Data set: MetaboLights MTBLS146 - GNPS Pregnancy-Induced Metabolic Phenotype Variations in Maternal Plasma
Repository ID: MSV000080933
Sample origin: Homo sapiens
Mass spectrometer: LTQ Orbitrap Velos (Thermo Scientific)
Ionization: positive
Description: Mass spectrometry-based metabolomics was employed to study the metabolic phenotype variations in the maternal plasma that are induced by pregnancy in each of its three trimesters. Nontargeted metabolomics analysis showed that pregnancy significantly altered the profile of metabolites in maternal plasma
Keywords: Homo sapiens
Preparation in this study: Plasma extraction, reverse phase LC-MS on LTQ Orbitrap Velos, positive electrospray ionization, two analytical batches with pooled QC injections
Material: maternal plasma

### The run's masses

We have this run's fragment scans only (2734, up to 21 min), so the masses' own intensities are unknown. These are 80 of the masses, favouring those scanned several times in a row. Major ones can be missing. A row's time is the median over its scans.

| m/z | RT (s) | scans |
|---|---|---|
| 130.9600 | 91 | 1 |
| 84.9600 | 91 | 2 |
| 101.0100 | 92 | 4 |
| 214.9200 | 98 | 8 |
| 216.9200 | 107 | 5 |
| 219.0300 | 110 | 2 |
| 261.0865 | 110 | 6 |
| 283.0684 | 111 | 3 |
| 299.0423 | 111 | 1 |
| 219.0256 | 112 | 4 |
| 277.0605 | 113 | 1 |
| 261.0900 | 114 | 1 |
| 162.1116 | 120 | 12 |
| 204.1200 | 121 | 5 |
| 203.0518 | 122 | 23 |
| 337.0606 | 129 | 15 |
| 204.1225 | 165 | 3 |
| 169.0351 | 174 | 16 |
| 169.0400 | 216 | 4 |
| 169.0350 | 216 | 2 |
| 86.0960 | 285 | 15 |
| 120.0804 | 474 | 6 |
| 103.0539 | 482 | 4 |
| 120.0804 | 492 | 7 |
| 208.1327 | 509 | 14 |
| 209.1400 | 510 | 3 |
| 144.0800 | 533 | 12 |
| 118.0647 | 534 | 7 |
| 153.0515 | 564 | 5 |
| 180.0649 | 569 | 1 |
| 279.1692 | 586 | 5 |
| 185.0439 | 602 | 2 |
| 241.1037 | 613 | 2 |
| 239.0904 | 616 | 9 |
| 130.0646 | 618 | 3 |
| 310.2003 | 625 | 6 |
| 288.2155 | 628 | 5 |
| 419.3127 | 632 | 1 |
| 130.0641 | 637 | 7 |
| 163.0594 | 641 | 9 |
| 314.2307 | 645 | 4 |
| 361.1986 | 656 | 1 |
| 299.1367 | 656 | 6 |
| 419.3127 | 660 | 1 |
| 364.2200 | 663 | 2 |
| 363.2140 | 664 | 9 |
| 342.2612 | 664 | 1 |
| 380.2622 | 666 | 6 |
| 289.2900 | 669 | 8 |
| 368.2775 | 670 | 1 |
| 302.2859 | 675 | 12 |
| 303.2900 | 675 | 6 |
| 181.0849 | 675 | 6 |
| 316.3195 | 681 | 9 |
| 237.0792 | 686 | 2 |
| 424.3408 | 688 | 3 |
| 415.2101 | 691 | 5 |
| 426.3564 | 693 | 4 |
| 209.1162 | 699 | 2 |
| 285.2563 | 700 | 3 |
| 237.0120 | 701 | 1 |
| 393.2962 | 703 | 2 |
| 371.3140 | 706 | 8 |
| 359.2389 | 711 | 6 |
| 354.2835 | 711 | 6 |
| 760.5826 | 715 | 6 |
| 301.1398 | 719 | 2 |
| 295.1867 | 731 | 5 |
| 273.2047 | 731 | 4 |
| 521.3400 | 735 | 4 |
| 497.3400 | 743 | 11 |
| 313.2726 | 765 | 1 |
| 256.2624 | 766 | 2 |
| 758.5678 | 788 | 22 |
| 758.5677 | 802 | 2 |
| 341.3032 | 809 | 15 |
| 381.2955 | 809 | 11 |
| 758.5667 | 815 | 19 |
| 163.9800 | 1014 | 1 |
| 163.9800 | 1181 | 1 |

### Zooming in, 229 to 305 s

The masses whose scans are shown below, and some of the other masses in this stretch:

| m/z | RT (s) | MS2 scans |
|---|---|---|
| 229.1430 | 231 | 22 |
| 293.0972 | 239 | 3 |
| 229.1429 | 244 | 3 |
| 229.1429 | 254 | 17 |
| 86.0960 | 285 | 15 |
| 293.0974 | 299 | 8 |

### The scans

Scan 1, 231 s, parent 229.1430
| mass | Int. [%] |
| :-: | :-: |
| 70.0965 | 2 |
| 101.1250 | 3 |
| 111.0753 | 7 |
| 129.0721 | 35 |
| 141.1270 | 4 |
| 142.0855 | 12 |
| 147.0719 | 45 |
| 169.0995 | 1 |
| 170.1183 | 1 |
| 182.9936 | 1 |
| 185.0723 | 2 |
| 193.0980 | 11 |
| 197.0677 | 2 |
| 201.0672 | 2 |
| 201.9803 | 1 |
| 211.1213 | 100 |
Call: Tentative composition C12H21O4+. A better scan would help confirm this. Much of the strong signal is not assigned to this ion.

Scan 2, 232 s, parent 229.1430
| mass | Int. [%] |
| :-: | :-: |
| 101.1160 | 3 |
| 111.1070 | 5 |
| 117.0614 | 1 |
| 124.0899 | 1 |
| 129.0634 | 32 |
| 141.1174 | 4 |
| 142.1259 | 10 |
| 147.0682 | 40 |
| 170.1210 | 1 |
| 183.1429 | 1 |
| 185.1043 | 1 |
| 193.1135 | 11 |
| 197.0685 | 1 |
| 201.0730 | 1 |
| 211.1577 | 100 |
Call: Tentative composition C12H21O4+. A better scan would help confirm this. Much of the strong signal is not assigned to this ion.

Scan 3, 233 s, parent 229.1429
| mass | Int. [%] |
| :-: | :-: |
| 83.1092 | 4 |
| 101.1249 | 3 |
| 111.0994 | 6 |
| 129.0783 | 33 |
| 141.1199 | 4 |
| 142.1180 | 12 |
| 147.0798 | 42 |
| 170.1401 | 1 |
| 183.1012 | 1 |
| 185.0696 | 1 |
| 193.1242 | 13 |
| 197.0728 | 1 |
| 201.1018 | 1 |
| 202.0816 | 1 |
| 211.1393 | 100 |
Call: Tentative composition C12H21O4+. A better scan would help confirm this. Much of the strong signal is not assigned to this ion.

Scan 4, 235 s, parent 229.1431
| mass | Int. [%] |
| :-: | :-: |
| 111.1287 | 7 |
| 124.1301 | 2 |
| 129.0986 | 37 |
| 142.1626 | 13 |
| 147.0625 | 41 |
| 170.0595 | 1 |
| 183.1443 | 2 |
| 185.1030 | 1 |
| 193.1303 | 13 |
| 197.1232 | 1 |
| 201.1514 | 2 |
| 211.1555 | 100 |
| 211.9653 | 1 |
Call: Tentative composition C12H21O4+. A better scan would help confirm this. Much of the strong signal is not assigned to this ion.

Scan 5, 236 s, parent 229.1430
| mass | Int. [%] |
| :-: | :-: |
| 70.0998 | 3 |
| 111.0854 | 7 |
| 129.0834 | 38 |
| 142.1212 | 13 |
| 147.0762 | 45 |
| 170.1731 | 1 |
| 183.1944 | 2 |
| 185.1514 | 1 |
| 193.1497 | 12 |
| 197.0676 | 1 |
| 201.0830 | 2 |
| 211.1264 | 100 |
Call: Tentative composition C12H21O4+. A better scan would help confirm this. Much of the strong signal is not assigned to this ion.

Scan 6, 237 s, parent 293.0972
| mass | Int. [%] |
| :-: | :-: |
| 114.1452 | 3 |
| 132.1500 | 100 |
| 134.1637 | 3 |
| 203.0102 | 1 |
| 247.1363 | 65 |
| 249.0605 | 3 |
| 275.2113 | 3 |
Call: Tentative composition C10H17N2O8+. Another ion of the same compound would help confirm this. Much of the strong signal is not assigned to this ion.

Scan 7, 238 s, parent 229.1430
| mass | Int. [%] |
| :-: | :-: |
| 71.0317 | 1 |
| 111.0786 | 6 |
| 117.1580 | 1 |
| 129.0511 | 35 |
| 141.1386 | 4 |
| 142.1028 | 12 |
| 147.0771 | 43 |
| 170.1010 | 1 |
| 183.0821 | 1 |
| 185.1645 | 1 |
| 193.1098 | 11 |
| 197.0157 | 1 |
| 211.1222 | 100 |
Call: Tentative composition C12H21O4+. A better scan would help confirm this. Much of the strong signal is not assigned to this ion.

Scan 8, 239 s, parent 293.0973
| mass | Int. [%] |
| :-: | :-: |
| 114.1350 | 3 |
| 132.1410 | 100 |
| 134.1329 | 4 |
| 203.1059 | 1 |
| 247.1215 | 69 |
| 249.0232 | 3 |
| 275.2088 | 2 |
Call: Tentative composition C10H17N2O8+. Another ion of the same compound would help confirm this. Much of the strong signal is not assigned to this ion.

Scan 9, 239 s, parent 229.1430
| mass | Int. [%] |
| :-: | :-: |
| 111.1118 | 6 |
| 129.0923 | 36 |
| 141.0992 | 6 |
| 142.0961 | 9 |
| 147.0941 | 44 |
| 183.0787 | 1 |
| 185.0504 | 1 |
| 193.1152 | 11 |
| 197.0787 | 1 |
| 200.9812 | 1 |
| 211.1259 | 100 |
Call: Tentative composition C12H21O4+. A better scan would help confirm this. Much of the strong signal is not assigned to this ion.

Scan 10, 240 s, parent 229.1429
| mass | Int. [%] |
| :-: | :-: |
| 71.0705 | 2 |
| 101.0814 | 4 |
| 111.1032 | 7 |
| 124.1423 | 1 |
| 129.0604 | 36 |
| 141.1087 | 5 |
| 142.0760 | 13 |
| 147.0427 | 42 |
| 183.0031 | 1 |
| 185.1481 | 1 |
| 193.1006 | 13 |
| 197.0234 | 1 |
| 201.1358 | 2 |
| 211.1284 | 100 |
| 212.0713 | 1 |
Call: Tentative composition C12H21O4+. A better scan would help confirm this. Much of the strong signal is not assigned to this ion.

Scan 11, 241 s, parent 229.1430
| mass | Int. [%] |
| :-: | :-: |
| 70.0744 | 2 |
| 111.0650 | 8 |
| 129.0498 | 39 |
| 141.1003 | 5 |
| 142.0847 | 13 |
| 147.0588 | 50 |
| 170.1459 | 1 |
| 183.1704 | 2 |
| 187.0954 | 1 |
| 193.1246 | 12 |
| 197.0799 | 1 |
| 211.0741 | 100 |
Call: Tentative composition C12H21O4+. A better scan would help confirm this. Much of the strong signal is not assigned to this ion.

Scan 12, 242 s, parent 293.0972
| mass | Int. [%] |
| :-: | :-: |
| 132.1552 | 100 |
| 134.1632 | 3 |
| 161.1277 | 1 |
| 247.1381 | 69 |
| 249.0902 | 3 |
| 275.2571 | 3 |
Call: Tentative composition C10H17N2O8+. Another ion of the same compound would help confirm this. Much of the strong signal is not assigned to this ion.

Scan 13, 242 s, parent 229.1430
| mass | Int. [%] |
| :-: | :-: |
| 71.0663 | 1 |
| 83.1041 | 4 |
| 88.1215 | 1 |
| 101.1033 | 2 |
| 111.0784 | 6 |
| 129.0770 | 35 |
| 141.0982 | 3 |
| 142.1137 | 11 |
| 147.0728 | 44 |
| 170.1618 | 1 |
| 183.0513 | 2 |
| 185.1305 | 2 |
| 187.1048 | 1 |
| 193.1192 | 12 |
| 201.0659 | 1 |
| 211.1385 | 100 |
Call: Tentative composition C12H21O4+. A better scan would help confirm this. Much of the strong signal is not assigned to this ion.

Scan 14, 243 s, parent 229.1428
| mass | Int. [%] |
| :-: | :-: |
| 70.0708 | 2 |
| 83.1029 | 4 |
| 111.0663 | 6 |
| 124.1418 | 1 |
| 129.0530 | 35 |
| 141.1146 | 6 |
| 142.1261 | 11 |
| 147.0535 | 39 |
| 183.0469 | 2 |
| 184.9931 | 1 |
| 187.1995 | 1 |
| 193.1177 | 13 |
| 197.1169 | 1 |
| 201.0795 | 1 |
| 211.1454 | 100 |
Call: Tentative composition C12H21O4+. A better scan would help confirm this. Much of the strong signal is not assigned to this ion.

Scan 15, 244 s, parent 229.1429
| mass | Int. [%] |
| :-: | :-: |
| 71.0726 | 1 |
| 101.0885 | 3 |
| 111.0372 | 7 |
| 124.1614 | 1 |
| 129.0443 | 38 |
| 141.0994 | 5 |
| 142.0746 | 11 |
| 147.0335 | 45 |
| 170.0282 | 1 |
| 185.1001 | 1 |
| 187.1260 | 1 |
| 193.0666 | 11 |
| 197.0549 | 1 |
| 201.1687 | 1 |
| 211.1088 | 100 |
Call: Tentative composition C12H21O4+. A better scan would help confirm this. Much of the strong signal is not assigned to this ion.

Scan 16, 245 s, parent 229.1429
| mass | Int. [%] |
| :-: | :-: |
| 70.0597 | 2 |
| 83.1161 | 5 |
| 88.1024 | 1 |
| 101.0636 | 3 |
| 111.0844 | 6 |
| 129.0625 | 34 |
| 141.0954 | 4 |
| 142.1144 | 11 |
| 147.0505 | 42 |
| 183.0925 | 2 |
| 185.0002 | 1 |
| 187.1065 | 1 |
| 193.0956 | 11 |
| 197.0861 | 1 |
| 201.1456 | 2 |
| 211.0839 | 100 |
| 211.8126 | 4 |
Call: Tentative composition C12H21O4+. A better scan would help confirm this. Much of the strong signal is not assigned to this ion.

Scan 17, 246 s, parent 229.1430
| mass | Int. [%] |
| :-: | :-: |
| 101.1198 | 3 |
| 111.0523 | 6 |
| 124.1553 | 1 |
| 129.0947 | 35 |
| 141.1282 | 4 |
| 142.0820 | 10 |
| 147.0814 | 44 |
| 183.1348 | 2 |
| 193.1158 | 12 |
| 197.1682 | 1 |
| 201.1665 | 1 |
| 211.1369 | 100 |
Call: C12H21O4+; most likely C12H20O4 as [M+H]+. No structure assigned. Much of the strong signal is not assigned to this ion.

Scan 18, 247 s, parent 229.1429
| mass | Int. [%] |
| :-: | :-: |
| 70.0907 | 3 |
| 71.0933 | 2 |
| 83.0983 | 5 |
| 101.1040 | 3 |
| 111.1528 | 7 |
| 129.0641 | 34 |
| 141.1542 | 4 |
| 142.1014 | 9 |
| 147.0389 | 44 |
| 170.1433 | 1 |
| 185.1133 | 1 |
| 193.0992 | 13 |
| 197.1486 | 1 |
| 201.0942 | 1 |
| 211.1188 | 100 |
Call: Tentative composition C12H21O4+. A better scan would help confirm this. Much of the strong signal is not assigned to this ion.

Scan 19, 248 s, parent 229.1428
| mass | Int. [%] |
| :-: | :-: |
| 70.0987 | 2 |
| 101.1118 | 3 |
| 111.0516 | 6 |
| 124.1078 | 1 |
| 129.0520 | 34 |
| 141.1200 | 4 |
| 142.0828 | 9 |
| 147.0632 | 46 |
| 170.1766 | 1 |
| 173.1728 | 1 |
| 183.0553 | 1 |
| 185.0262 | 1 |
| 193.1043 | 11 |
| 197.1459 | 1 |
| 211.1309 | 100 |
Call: Tentative composition C12H21O4+. A better scan would help confirm this.
Peaks:
211.1309 = C12H19O3+ (loss of H2O)

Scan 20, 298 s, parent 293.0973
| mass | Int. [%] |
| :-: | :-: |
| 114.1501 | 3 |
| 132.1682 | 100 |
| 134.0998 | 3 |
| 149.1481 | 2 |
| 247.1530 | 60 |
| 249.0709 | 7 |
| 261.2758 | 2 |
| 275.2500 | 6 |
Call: Tentative composition C10H17N2O8+. Another ion of the same compound would help confirm this. Much of the strong signal is not assigned to this ion.

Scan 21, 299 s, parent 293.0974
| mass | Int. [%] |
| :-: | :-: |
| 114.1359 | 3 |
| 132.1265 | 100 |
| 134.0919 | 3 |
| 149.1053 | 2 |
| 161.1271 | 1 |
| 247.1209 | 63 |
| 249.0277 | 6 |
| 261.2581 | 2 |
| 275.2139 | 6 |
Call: Tentative composition C10H17N2O8+. Another ion of the same compound would help confirm this.

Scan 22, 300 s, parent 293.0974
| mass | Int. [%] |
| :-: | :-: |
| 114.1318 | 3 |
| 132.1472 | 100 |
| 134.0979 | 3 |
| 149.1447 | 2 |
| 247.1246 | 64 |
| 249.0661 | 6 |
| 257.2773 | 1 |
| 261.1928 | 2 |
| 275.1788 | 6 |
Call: Tentative composition C10H17N2O8+. Another ion of the same compound would help confirm this. Much of the strong signal is not assigned to this ion.

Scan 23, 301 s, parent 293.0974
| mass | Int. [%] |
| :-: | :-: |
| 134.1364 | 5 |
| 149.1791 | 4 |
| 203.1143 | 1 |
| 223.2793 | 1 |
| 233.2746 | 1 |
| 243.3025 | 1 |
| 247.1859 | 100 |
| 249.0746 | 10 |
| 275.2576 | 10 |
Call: Tentative composition C10H17N2O8+. Another ion of the same compound would help confirm this. Much of the strong signal is not assigned to this ion.

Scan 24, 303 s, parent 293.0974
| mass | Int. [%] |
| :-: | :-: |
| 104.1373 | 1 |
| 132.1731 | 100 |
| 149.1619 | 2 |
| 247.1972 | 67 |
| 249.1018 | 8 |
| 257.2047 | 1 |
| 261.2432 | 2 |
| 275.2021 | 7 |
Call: Tentative composition C10H17N2O8+. Another ion of the same compound would help confirm this. Much of the strong signal is not assigned to this ion.

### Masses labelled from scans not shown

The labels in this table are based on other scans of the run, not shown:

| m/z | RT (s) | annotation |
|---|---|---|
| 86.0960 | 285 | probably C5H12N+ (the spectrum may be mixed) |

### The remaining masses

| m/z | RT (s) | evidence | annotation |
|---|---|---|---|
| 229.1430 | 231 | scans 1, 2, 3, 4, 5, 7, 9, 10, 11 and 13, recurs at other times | tentatively C12H21O4+ (the spectrum may be mixed) (perhaps background, or a peak's tail) |
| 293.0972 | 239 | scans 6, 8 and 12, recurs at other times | tentatively C10H17N2O8+ (the spectrum may be mixed) (perhaps background, or a peak's tail) |
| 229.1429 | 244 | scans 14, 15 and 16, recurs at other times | tentatively C12H21O4+ (the spectrum may be mixed) (perhaps background, or a peak's tail) |
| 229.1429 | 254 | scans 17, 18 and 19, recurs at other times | probably C12H20O4 [M+H]+ (the spectrum may be mixed) (perhaps background, or a peak's tail) |
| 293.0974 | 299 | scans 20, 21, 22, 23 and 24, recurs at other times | tentatively C10H17N2O8+ (the spectrum may be mixed) (perhaps background, or a peak's tail) |